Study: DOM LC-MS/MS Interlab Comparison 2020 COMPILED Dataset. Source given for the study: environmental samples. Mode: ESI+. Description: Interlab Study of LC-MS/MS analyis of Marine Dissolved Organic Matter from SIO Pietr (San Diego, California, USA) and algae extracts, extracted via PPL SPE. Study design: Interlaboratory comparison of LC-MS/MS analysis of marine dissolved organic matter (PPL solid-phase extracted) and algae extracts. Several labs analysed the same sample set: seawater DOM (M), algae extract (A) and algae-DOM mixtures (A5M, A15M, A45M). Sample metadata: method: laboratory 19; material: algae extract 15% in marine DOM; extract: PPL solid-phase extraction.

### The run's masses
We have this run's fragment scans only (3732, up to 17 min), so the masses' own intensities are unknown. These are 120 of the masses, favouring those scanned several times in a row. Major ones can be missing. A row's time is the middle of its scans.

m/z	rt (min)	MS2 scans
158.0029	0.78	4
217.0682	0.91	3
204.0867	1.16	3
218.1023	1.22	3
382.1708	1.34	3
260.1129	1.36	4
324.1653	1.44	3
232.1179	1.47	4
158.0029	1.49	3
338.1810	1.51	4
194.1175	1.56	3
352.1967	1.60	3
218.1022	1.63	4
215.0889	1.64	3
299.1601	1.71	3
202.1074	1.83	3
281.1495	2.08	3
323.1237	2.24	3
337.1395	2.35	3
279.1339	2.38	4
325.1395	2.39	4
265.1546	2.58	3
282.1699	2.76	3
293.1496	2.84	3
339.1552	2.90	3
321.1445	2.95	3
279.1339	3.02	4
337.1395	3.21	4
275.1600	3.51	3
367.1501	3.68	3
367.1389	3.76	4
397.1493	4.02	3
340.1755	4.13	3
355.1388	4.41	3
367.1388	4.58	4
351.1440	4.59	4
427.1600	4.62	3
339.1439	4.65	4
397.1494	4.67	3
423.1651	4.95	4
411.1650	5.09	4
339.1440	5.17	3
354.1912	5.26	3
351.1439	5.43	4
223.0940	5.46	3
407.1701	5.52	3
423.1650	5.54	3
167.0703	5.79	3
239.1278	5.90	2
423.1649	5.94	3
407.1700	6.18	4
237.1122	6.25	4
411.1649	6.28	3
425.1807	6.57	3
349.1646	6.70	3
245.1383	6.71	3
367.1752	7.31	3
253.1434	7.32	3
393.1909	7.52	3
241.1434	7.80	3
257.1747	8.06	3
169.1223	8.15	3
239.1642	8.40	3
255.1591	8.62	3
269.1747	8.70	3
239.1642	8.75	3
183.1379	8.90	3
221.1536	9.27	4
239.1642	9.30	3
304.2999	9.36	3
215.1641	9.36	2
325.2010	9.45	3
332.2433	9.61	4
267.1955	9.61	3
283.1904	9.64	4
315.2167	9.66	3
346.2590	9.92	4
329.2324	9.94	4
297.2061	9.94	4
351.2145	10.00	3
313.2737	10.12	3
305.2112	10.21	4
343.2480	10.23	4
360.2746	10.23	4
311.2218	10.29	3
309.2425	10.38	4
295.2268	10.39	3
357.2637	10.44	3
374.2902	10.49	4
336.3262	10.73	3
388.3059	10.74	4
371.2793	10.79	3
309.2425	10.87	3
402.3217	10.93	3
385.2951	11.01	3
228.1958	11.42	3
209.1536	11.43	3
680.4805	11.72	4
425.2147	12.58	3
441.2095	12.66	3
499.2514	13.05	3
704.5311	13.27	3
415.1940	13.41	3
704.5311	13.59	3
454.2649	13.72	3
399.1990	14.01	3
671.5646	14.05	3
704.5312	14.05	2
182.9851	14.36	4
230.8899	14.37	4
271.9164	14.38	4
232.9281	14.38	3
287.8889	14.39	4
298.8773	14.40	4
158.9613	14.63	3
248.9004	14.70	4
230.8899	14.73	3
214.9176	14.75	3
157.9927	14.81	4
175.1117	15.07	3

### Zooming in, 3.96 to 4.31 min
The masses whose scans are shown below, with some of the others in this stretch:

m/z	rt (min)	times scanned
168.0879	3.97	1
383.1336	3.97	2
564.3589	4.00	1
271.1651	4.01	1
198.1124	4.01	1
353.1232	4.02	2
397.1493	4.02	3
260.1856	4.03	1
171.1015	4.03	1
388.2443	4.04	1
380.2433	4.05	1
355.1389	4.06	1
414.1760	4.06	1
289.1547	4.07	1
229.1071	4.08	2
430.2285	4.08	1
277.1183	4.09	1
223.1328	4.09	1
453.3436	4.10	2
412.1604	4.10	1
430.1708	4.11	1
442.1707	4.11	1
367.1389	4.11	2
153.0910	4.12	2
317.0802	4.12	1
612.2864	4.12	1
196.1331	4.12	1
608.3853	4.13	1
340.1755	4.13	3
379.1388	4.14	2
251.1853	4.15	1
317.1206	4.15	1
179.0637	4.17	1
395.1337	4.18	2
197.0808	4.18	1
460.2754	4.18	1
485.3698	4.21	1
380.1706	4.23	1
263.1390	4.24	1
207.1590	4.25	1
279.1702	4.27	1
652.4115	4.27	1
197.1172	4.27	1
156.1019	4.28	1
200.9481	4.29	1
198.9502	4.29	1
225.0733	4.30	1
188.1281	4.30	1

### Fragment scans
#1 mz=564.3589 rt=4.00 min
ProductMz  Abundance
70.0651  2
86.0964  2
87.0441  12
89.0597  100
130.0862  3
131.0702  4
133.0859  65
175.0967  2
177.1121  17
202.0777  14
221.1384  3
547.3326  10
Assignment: Tentative: dodecaethylene glycol (C24H50O13, [M+NH4]+), OCCOCCOCCOCCOCCOCCOCCOCCOCCOCCOCCOCCO, or a close isomer. (Organic oxygen compounds > Organooxygen compounds).
Assigned peaks: m/z 87.0441 C4H7O2+; m/z 89.0597 C4H9O2+; m/z 131.0702 C6H11O3+; m/z 133.0859 C6H13O3+; m/z 175.0967 C8H15O4+; m/z 177.1121 C8H17O4+; m/z 221.1384 C10H21O5+; m/z 547.3326 C24H51O13+ loss of NH3

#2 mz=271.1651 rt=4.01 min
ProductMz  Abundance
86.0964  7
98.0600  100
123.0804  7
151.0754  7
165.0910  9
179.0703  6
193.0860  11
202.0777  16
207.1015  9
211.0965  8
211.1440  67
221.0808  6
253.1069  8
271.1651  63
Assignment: Best ion formula, uncertain: C13H23N2O4+. (p = 0.82). Likely class: Carboxylic acids and derivatives.
Assigned peaks: m/z 86.0964 C5H12N+; m/z 98.0600 C5H8NO+; m/z 151.0754 C9H11O2+; m/z 165.0910 C10H13O2+; m/z 179.0703 C10H11O3+; m/z 193.0860 C11H13O3+; m/z 207.1015 C12H15O3+; m/z 211.0965 C11H15O4+ loss of C2H8N2; m/z 211.1440 C11H19N2O2+ loss of C2H4O2; m/z 271.1651 C13H23N2O4+ (precursor)

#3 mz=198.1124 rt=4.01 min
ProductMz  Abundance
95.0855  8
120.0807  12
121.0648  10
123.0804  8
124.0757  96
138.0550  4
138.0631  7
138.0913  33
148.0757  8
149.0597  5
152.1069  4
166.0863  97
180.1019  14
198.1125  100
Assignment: Composition C10H16NO3+; not identified further. (p = 1.00).
Assigned peaks: m/z 95.0855 C7H11+; m/z 120.0807 C8H10N+ loss of C2H6O3; m/z 121.0648 C8H9O+ loss of C2H7NO2; m/z 124.0757 C7H10NO+ loss of C3H6O2; m/z 138.0550 C7H8NO2+ loss of C3H8O; m/z 138.0913 C8H12NO+ loss of C2H4O2; m/z 148.0757 C9H10NO+; m/z 149.0597 C9H9O2+; m/z 166.0863 C9H12NO2+ loss of CH4O; m/z 180.1019 C10H14NO2+ loss of H2O; m/z 198.1125 C10H16NO3+ (precursor)

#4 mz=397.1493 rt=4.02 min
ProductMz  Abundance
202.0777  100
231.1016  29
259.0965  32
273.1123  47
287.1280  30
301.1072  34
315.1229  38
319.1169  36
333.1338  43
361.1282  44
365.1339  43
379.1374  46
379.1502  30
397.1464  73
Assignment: Losses from the precursor: 2 H2O to 361.1282, CH2O2 + H2O to 333.1338. Formula: undetermined. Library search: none.

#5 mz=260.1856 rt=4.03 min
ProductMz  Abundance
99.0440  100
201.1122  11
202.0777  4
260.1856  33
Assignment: Composition C13H26NO4+; not identified further. (p = 0.99).
Assigned peaks: m/z 99.0440 C5H7O2+; m/z 201.1122 C10H17O4+ loss of C3H9N; m/z 260.1856 C13H26NO4+ (precursor)

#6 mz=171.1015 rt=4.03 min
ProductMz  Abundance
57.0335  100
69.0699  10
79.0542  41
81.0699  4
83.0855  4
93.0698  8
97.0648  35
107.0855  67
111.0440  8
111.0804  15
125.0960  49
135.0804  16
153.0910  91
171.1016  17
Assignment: C9H15O3+; most likely C9H14O3 as [M+H]+. No structure assigned. (p = 0.88).
Possible structures for C9H14O3 [M+H]+ (probability): 5-(3-oxopentyl)oxolan-2-one, CCC(=O)CCC1CCC(=O)O1: 0.20; none of these: 0.80
Assigned peaks: m/z 57.0335 C3H5O+; m/z 69.0699 C5H9+; m/z 79.0542 C6H7+ loss of C3H8O3; m/z 81.0699 C6H9+ loss of C3H6O3; m/z 93.0698 C7H9+ loss of C2H6O3; m/z 97.0648 C6H9O+ loss of C3H6O2; m/z 107.0855 C8H11+ loss of CH2O2 + H2O; m/z 111.0440 C6H7O2+ loss of C3H8O; m/z 111.0804 C7H11O+ loss of C2H4O2; m/z 125.0960 C8H13O+ loss of CH2O2; m/z 135.0804 C9H11O+ loss of 2 H2O; m/z 153.0910 C9H13O2+ loss of H2O; m/z 171.1016 C9H15O3+ (precursor)

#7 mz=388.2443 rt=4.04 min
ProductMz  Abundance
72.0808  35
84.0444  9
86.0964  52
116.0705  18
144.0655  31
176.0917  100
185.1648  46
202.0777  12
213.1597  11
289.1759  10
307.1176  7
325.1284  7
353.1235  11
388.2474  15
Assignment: C18H34N3O6+; most likely C18H33N3O6 as [M+H]+. No structure assigned. (p = 0.99).
Assigned peaks: m/z 72.0808 C4H10N+; m/z 84.0444 C4H6NO+; m/z 86.0964 C5H12N+; m/z 116.0705 C5H10NO2+; m/z 144.0655 C6H10NO3+; m/z 176.0917 C7H14NO4+; m/z 185.1648 C10H21N2O+; m/z 213.1597 C11H21N2O2+; m/z 289.1759 C13H25N2O5+ loss of C5H9NO; m/z 388.2474 C18H34N3O6+ (precursor)

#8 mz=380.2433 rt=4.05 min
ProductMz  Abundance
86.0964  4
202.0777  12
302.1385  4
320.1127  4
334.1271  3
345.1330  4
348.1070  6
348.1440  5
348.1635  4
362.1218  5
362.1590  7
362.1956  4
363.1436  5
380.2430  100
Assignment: Best ion formula, uncertain: C21H34NO5+. This ion alone may not settle the call.

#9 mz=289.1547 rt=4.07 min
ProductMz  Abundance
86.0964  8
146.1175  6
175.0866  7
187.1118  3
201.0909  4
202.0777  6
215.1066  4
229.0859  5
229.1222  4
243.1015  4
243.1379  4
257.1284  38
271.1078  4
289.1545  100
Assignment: C16H21N2O3+; most likely C16H20N2O3 as [M+H]+. No structure assigned. (p = 0.75).
Possible structures for C16H20N2O3 [M+H]+ (probability): COC(=O)c1ccc(C)cc1C1=NC(C)(C(C)C)C(=O)N1: 0.06; Imazamethabenz methyl (meta), COC(=O)c1cc(C)ccc1C1=NC(C)(C(C)C)C(=O)N1: 0.04; none of these: 0.90
Assigned peaks: m/z 86.0964 C5H12N+; m/z 146.1175 C7H16NO2+; m/z 175.0866 C10H11N2O+; m/z 187.1118 C13H15O+; m/z 201.0909 C13H13O2+ loss of C3H8N2O; m/z 215.1066 C14H15O2+ loss of C2H6N2O; m/z 229.0859 C14H13O3+ loss of C2H8N2; m/z 229.1222 C15H17O2+ loss of CH4N2O; m/z 243.1015 C15H15O3+ loss of CH6N2; m/z 257.1284 C15H17N2O2+ loss of CH4O; m/z 289.1545 C16H21N2O3+ (precursor)

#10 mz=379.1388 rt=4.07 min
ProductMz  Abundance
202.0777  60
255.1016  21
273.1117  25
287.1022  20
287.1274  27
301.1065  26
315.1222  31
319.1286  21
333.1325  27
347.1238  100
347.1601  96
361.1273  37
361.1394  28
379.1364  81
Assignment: C19H23O8+; most likely C19H22O8 as [M+H]+. No structure assigned. (p = 0.84).
Assigned peaks: m/z 255.1016 C16H15O3+; m/z 273.1117 C16H17O4+; m/z 287.1274 C17H19O4+ loss of C2H4O4; m/z 301.1065 C17H17O5+ loss of C2H6O3; m/z 315.1222 C18H19O5+ loss of CH2O2 + H2O; m/z 333.1325 C18H21O6+ loss of CH2O2; m/z 361.1273 C19H21O7+ loss of H2O; m/z 379.1364 C19H23O8+ (precursor)

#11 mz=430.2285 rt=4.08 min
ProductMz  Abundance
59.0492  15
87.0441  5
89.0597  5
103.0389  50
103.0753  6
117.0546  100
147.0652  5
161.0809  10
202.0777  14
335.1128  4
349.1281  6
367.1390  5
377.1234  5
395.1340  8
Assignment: C17H36NO11+; most likely C17H32O11 as [M+NH4]+. No structure assigned. (p = 0.96).
Possible structures for C17H32O11 [M+NH4]+ (probability): COC(=O)COCCOCCOCCOCCOCCOCCOCC(=O)O: 0.44; none of these: 0.56
Assigned peaks: m/z 59.0492 C3H7O+; m/z 87.0441 C4H7O2+; m/z 89.0597 C4H9O2+; m/z 103.0389 C4H7O3+; m/z 103.0753 C5H11O2+; m/z 117.0546 C5H9O3+; m/z 147.0652 C6H11O4+; m/z 161.0809 C7H13O4+

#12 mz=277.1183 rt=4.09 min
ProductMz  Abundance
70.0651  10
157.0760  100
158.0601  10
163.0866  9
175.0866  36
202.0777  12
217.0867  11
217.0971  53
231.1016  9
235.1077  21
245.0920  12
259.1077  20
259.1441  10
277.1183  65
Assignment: C14H17N2O4+; most likely C14H16N2O4 as [M+H]+. No structure assigned. (p = 0.89).
Assigned peaks: m/z 70.0651 C4H8N+; m/z 157.0760 C10H9N2+; m/z 158.0601 C10H8NO+; m/z 163.0866 C9H11N2O+; m/z 175.0866 C10H11N2O+; m/z 217.0867 C13H13O3+ loss of CH4N2O; m/z 217.0971 C12H13N2O2+ loss of C2H4O2; m/z 235.1077 C12H15N2O3+ loss of C2H2O; m/z 245.0920 C13H13N2O3+ loss of CH4O; m/z 259.1077 C14H15N2O3+ loss of H2O; m/z 277.1183 C14H17N2O4+ (precursor)

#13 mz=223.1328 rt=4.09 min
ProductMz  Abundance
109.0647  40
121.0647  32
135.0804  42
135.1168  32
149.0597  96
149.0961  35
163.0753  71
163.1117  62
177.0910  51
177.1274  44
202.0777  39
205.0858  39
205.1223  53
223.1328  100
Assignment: Composition C13H19O3+; not identified further. (p = 1.00).
Assigned peaks: m/z 109.0647 C7H9O+; m/z 121.0647 C8H9O+; m/z 135.0804 C9H11O+ loss of C4H8O2; m/z 135.1168 C10H15+ loss of C3H4O3; m/z 149.0597 C9H9O2+ loss of C4H10O; m/z 149.0961 C10H13O+ loss of C3H6O2; m/z 163.0753 C10H11O2+ loss of C3H8O; m/z 163.1117 C11H15O+ loss of C2H4O2; m/z 177.0910 C11H13O2+ loss of C2H6O; m/z 177.1274 C12H17O+ loss of CH2O2; m/z 205.1223 C13H17O2+ loss of H2O; m/z 223.1328 C13H19O3+ (precursor)

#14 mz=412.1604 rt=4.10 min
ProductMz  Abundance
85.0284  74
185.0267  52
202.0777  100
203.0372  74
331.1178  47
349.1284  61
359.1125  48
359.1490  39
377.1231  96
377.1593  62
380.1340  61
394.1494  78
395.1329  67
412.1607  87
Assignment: Composition C19H26NO9+; not identified further. (p = 0.99).
Assigned peaks: m/z 85.0284 C4H5O2+; m/z 331.1178 C18H19O6+; m/z 349.1284 C18H21O7+ loss of CH5NO2; m/z 359.1125 C19H19O7+ loss of 2 H2O + NH3; m/z 377.1231 C19H21O8+ loss of H2O + NH3; m/z 380.1340 C18H22NO8+ loss of CH4O; m/z 394.1494 C19H24NO8+ loss of H2O; m/z 395.1329 C19H23O9+ loss of NH3; m/z 412.1607 C19H26NO9+ (precursor)

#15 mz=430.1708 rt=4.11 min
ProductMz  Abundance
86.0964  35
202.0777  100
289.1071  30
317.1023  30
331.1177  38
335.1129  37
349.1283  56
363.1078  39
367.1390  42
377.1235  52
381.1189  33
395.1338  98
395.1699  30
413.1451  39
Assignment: Composition C19H28NO10+; not identified further. (p = 0.99).
Assigned peaks: m/z 289.1071 C16H17O5+; m/z 317.1023 C17H17O6+; m/z 331.1177 C18H19O6+; m/z 335.1129 C17H19O7+; m/z 349.1283 C18H21O7+; m/z 363.1078 C18H19O8+; m/z 367.1390 C18H23O8+ loss of CH5NO2; m/z 377.1235 C19H21O8+ loss of 2 H2O + NH3; m/z 381.1189 C18H21O9+; m/z 395.1338 C19H23O9+ loss of H2O + NH3; m/z 413.1451 C19H25O10+ loss of NH3

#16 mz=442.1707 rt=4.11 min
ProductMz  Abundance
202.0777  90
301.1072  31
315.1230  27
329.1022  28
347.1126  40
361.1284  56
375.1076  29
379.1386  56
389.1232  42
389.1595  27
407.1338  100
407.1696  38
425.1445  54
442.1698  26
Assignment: Composition C20H28NO10+; not identified further. (p = 0.99).
Assigned peaks: m/z 301.1072 C17H17O5+; m/z 315.1230 C18H19O5+; m/z 329.1022 C18H17O6+; m/z 347.1126 C18H19O7+; m/z 361.1284 C19H21O7+; m/z 375.1076 C19H19O8+; m/z 379.1386 C19H23O8+ loss of CH5NO2; m/z 389.1232 C20H21O8+ loss of 2 H2O + NH3; m/z 407.1338 C20H23O9+ loss of H2O + NH3; m/z 425.1445 C20H25O10+ loss of NH3; m/z 442.1698 C20H28NO10+ (precursor)

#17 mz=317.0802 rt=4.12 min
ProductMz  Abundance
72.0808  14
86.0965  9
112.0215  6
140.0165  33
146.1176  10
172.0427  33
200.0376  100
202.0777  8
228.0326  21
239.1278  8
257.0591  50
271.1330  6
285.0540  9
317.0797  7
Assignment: C12H17N2O6S+; most likely C12H16N2O6S as [M+H]+. No structure assigned. (p = 0.87). Likely class: Carboxylic acids and derivatives.
Assigned peaks: m/z 72.0808 C4H10N+; m/z 86.0965 C5H12N+; m/z 112.0215 C5H6NS+; m/z 140.0165 C6H6NOS+; m/z 172.0427 C7H10NO2S+; m/z 200.0376 C8H10NO3S+; m/z 228.0326 C9H10NO4S+ loss of C3H7NO2; m/z 257.0591 C10H13N2O4S+ loss of C2H4O2; m/z 285.0540 C11H13N2O5S+ loss of CH4O; m/z 317.0797 C12H17N2O6S+ (precursor)

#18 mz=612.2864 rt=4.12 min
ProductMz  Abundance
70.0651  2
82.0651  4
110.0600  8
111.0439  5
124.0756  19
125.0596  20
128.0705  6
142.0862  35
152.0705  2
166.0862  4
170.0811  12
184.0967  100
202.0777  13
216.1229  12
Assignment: Best ion formula, uncertain: C26H46NO15+. (p = 0.78). Likely class: Organooxygen compounds.
Assigned peaks: m/z 110.0600 C6H8NO+; m/z 111.0439 C6H7O2+; m/z 124.0756 C7H10NO+; m/z 125.0596 C7H9O2+; m/z 128.0705 C6H10NO2+; m/z 142.0862 C7H12NO2+; m/z 170.0811 C8H12NO3+; m/z 184.0967 C9H14NO3+; m/z 216.1229 C10H18NO4+

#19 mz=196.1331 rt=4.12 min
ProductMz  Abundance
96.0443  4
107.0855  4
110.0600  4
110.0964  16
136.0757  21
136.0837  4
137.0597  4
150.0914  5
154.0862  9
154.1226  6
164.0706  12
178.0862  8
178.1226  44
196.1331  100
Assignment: Composition C11H18NO2+; not identified further. (p = 0.99).
Assigned peaks: m/z 96.0443 C5H6NO+; m/z 107.0855 C8H11+ loss of C3H7NO2; m/z 110.0600 C6H8NO+ loss of C5H10O; m/z 110.0964 C7H12N+ loss of C4H6O2; m/z 136.0757 C8H10NO+ loss of C3H8O; m/z 137.0597 C8H9O2+ loss of C3H9N; m/z 150.0914 C9H12NO+ loss of C2H6O; m/z 154.0862 C8H12NO2+ loss of C3H6; m/z 154.1226 C9H16NO+ loss of C2H2O; m/z 178.1226 C11H16NO+ loss of H2O; m/z 196.1331 C11H18NO2+ (precursor)

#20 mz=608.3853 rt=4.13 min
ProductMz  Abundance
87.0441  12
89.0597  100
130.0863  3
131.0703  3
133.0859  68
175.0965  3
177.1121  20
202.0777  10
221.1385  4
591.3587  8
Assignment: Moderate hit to HO-PEG13-OH, OCCOCCOCCOCCOCCOCCOCCOCCOCCOCCOCCOCCOCCO; C26H54O14 as [M+NH4]+. The formula is firmer than the structure.
Assigned peaks: m/z 87.0441 C4H7O2+; m/z 89.0597 C4H9O2+; m/z 133.0859 C6H13O3+; m/z 177.1121 C8H17O4+; m/z 221.1385 C10H21O5+

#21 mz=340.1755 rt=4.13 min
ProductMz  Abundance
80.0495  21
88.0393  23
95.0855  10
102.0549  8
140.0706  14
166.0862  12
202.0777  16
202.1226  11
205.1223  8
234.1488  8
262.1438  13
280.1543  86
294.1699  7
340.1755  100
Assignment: C17H26NO6+; most likely C17H25NO6 as [M+H]+. No structure assigned. (p = 0.88). Likely class: Carboxylic acids and derivatives.
Assigned peaks: m/z 80.0495 C5H6N+; m/z 88.0393 C3H6NO2+; m/z 95.0855 C7H11+; m/z 102.0549 C4H8NO2+; m/z 140.0706 C7H10NO2+; m/z 166.0862 C9H12NO2+; m/z 202.1226 C13H16NO+; m/z 205.1223 C13H17O2+; m/z 234.1488 C14H20NO2+; m/z 262.1438 C15H20NO3+ loss of C2H6O3; m/z 280.1543 C15H22NO4+ loss of C2H4O2; m/z 294.1699 C16H24NO4+ loss of CH2O2; m/z 340.1755 C17H26NO6+ (precursor)

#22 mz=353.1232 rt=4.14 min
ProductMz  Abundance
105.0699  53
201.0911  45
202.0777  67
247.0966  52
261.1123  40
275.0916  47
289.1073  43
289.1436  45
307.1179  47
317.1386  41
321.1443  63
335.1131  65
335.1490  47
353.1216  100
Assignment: C17H21O8+; most likely C17H20O8 as [M+H]+. No structure assigned. (p = 0.89).
Assigned peaks: m/z 105.0699 C8H9+; m/z 201.0911 C13H13O2+; m/z 247.0966 C14H15O4+; m/z 261.1123 C15H17O4+ loss of C2H4O4; m/z 275.0916 C15H15O5+ loss of C2H6O3; m/z 289.1073 C16H17O5+ loss of CH2O2 + H2O; m/z 307.1179 C16H19O6+ loss of CH2O2; m/z 335.1131 C17H19O7+ loss of H2O; m/z 353.1216 C17H21O8+ (precursor)

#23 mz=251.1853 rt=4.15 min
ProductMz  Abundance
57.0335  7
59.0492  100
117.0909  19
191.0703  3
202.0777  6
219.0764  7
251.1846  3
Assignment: C12H27O5+; most likely C12H26O5 as [M+H]+. No structure assigned. (p = 0.96). Likely class: Organooxygen compounds.
Possible structures for C12H26O5 [M+H]+ (probability): Tetrapropylene glycol, CC(O)COC(C)COC(C)COC(C)CO: 0.23; CC(O)COCC(C)OC(C)COCC(C)O: 0.11; none of these: 0.66
Assigned peaks: m/z 57.0335 C3H5O+; m/z 59.0492 C3H7O+; m/z 117.0909 C6H13O2+; m/z 251.1846 C12H27O5+ (precursor)

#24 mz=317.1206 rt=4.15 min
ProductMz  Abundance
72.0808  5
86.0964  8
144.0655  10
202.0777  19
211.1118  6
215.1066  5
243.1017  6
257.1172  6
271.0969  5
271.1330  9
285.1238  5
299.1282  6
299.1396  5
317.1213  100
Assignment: Low-mass fragments fit 144.0655 C6H10NO3+, 86.0964 C5H12N+, 72.0808 C4H10N+. Formula: undetermined. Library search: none.

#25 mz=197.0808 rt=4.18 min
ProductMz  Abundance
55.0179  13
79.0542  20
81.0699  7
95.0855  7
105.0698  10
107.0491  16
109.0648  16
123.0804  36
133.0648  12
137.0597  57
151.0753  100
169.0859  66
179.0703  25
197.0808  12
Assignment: Level 3: related to the [M+H]+ ion of a known compound, CC(C(=O)O)=C1CCC2(C)CCC(=O)C(C)C2C1=O, with -C5H8 (-68.0626 Da). That gives C10H12O4 ([M+H]+). Treat the relationship as a lead only.
Assigned peaks: m/z 55.0179 C3H3O+; m/z 79.0542 C6H7+; m/z 81.0699 C6H9+; m/z 95.0855 C7H11+; m/z 105.0698 C8H9+ loss of C2H4O4; m/z 107.0491 C7H7O+ loss of C3H6O3; m/z 109.0648 C7H9O+ loss of C3H4O3; m/z 133.0648 C9H9O+ loss of CH2O2 + H2O; m/z 137.0597 C8H9O2+ loss of C2H4O2; m/z 151.0753 C9H11O2+ loss of CH2O2; m/z 169.0859 C9H13O3+ loss of CO; m/z 179.0703 C10H11O3+ loss of H2O; m/z 197.0808 C10H13O4+ (precursor)

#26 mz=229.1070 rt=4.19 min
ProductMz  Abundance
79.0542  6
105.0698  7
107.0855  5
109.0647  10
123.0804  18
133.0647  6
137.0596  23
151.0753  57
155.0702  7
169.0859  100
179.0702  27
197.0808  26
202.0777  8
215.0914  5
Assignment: C11H17O5+; most likely C11H16O5 as [M+H]+. No structure assigned. (p = 0.99).
Assigned peaks: m/z 79.0542 C6H7+; m/z 105.0698 C8H9+; m/z 107.0855 C8H11+; m/z 109.0647 C7H9O+; m/z 133.0647 C9H9O+; m/z 137.0596 C8H9O2+ loss of C3H8O3; m/z 151.0753 C9H11O2+ loss of C2H6O3; m/z 155.0702 C8H11O3+ loss of C3H6O2; m/z 169.0859 C9H13O3+ loss of C2H4O2; m/z 179.0702 C10H11O3+; m/z 197.0808 C10H13O4+ loss of CH4O; m/z 215.0914 C10H15O5+ loss of CH2

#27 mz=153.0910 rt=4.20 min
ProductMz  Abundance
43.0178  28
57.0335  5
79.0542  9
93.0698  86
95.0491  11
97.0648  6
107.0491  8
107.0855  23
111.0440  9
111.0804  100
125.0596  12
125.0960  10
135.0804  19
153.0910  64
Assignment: Composition C9H13O2+; not identified further. (p = 1.00).
Assigned peaks: m/z 43.0178 C2H3O+; m/z 57.0335 C3H5O+ loss of C6H8O; m/z 79.0542 C6H7+ loss of C3H6O2; m/z 93.0698 C7H9+ loss of C2H4O2; m/z 95.0491 C6H7O+ loss of C3H6O; m/z 97.0648 C6H9O+ loss of C3H4O; m/z 107.0491 C7H7O+ loss of C2H6O; m/z 107.0855 C8H11+ loss of CH2O2; m/z 111.0440 C6H7O2+ loss of C3H6; m/z 111.0804 C7H11O+ loss of C2H2O; m/z 125.0596 C7H9O2+ loss of C2H4; m/z 125.0960 C8H13O+ loss of CO; m/z 135.0804 C9H11O+ loss of H2O; m/z 153.0910 C9H13O2+ (precursor)

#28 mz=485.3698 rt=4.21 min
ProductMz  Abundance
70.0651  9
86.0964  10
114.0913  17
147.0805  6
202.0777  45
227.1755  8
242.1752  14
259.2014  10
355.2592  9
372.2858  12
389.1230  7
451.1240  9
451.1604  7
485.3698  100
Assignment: Low-mass fragments fit 114.0913 C6H12NO+, 86.0964 C5H12N+, 70.0651 C4H8N+. Formula: undetermined. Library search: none.

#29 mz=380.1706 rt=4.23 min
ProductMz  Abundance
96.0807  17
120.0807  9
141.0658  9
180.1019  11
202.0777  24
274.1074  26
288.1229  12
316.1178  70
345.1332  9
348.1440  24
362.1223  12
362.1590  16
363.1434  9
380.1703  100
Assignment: Composition C19H26NO7+; not identified further. (p = 0.99).
Assigned peaks: m/z 96.0807 C6H10N+; m/z 120.0807 C8H10N+; m/z 180.1019 C10H14NO2+; m/z 274.1074 C15H16NO4+; m/z 288.1229 C16H18NO4+ loss of C3H8O3; m/z 316.1178 C17H18NO5+; m/z 345.1332 C19H21O6+ loss of H2O + NH3; m/z 348.1440 C18H22NO6+ loss of CH4O; m/z 362.1590 C19H24NO6+ loss of H2O; m/z 363.1434 C19H23O7+ loss of NH3; m/z 380.1703 C19H26NO7+ (precursor)

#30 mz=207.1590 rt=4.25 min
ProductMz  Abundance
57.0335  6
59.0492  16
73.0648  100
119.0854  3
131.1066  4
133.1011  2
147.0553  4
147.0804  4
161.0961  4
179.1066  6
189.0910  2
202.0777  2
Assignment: C10H23O4+; most likely C10H22O4 as [M+H]+. No structure assigned. (p = 0.96). Likely class: Organooxygen compounds.
Possible structures for C10H22O4 [M+H]+ (probability): COCC(C)OCC(C)OCC(C)O: 0.44; 2-[2-(2-methoxypropoxy)propoxy]propan-1-ol, COC(C)COC(C)COC(C)CO: 0.04; none of these: 0.52
Assigned peaks: m/z 57.0335 C3H5O+; m/z 59.0492 C3H7O+; m/z 73.0648 C4H9O+; m/z 131.1066 C7H15O2+ loss of C3H8O2

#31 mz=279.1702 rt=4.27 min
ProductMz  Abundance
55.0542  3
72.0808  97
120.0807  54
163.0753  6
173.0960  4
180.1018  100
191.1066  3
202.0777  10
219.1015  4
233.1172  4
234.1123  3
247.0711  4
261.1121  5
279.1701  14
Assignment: C15H23N2O3+; most likely C15H22N2O3 as [M+H]+. No structure assigned. (p = 0.96). Likely class: Carboxylic acids and derivatives.
Possible structures for C15H22N2O3 [M+H]+ (probability): COC(=O)C(Cc1ccccc1)NC(=O)C(N)C(C)C: 0.52; methyl 2-(2-aminopentanoylamino)-3-phenylpropanoate, CCCC(N)C(=O)NC(Cc1ccccc1)C(=O)OC: 0.08; none of these: 0.40
Assigned peaks: m/z 72.0808 C4H10N+; m/z 120.0807 C8H10N+; m/z 163.0753 C10H11O2+; m/z 180.1018 C10H14NO2+ loss of C5H9NO; m/z 219.1015 C13H15O3+ loss of C2H8N2; m/z 279.1701 C15H23N2O3+ (precursor)

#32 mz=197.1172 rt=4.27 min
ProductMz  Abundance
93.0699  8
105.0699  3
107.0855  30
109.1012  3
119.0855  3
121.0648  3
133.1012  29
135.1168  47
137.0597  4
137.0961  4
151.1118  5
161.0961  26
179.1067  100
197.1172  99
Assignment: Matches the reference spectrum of Loliolide. Formula C11H16O3, ion [M+H]+, structure CC1(C)CC(O)CC2(C)OC(=O)C=C12.
Assigned peaks: m/z 93.0699 C7H9+; m/z 105.0699 C8H9+ loss of C3H8O3; m/z 107.0855 C8H11+ loss of C3H6O3; m/z 109.1012 C8H13+ loss of C3H4O3; m/z 119.0855 C9H11+ loss of C2H6O3; m/z 121.0648 C8H9O+ loss of C3H8O2; m/z 133.1012 C10H13+ loss of CH2O2 + H2O; m/z 135.1168 C10H15+ loss of CH2O3; m/z 137.0597 C8H9O2+ loss of C3H8O; m/z 137.0961 C9H13O+ loss of C2H4O2; m/z 151.1118 C10H15O+ loss of CH2O2; m/z 161.0961 C11H13O+ loss of 2 H2O; m/z 179.1067 C11H15O2+ loss of H2O; m/z 197.1172 C11H17O3+ (precursor)

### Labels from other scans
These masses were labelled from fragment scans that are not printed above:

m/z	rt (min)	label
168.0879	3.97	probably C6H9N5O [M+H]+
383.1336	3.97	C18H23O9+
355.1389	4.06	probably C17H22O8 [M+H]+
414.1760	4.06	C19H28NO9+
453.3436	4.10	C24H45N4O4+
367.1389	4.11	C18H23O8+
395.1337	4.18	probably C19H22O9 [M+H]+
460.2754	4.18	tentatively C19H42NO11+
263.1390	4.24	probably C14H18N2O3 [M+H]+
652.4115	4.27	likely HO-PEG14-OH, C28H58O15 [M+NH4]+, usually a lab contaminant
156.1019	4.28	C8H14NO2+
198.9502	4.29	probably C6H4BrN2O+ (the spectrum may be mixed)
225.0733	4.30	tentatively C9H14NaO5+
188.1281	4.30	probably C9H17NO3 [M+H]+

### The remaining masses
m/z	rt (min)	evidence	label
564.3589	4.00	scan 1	tentatively dodecaethylene glycol or an isomer, C24H50O13 [M+NH4]+, usually a lab contaminant
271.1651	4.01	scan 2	tentatively C13H23N2O4+
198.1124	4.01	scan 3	C10H16NO3+
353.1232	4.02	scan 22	probably C17H20O8 [M+H]+
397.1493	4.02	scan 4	unlabelled
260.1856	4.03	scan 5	C13H26NO4+
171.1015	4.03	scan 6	probably C9H14O3 [M+H]+
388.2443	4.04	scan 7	probably C18H33N3O6 [M+H]+
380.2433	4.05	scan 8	tentatively C21H34NO5+
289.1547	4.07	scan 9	probably C16H20N2O3 [M+H]+
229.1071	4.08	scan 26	probably C11H16O5 [M+H]+
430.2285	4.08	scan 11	probably C17H32O11 [M+NH4]+
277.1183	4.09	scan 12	probably C14H16N2O4 [M+H]+
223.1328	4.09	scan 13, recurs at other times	C13H19O3+ (perhaps background, or a peak's tail)
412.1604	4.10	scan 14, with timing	probably [M+NH4]+ of the molecule that gives 395.1337 (C19H22O9)
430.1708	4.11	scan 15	C19H28NO10+
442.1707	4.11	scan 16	C20H28NO10+
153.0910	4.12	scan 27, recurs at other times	C9H13O2+ (perhaps background, or a peak's tail)
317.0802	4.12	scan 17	probably C12H16N2O6S [M+H]+
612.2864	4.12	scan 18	tentatively C26H46NO15+
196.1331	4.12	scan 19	C11H18NO2+
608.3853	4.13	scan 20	tentatively HO-PEG13-OH or an isomer, C26H54O14 [M+NH4]+, usually a lab contaminant
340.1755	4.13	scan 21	probably C17H25NO6 [M+H]+
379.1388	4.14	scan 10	probably C19H22O8 [M+H]+
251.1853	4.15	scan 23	probably C12H26O5 [M+H]+
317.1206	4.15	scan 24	unlabelled
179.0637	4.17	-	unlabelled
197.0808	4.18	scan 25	probably C10H12O4 [M+H]+
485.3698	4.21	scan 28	unlabelled
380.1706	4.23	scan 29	C19H26NO7+
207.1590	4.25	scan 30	probably C10H22O4 [M+H]+
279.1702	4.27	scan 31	probably C15H22N2O3 [M+H]+
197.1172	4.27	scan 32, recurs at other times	putatively Loliolide, C11H16O3 [M+H]+ (perhaps background, or a peak's tail)
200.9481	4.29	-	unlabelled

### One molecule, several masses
- At 4.18 min, 2 masses probably come from one molecule, C19H22O9: 395.1337 [M+H]+ and 412.1604 [M+NH4]+.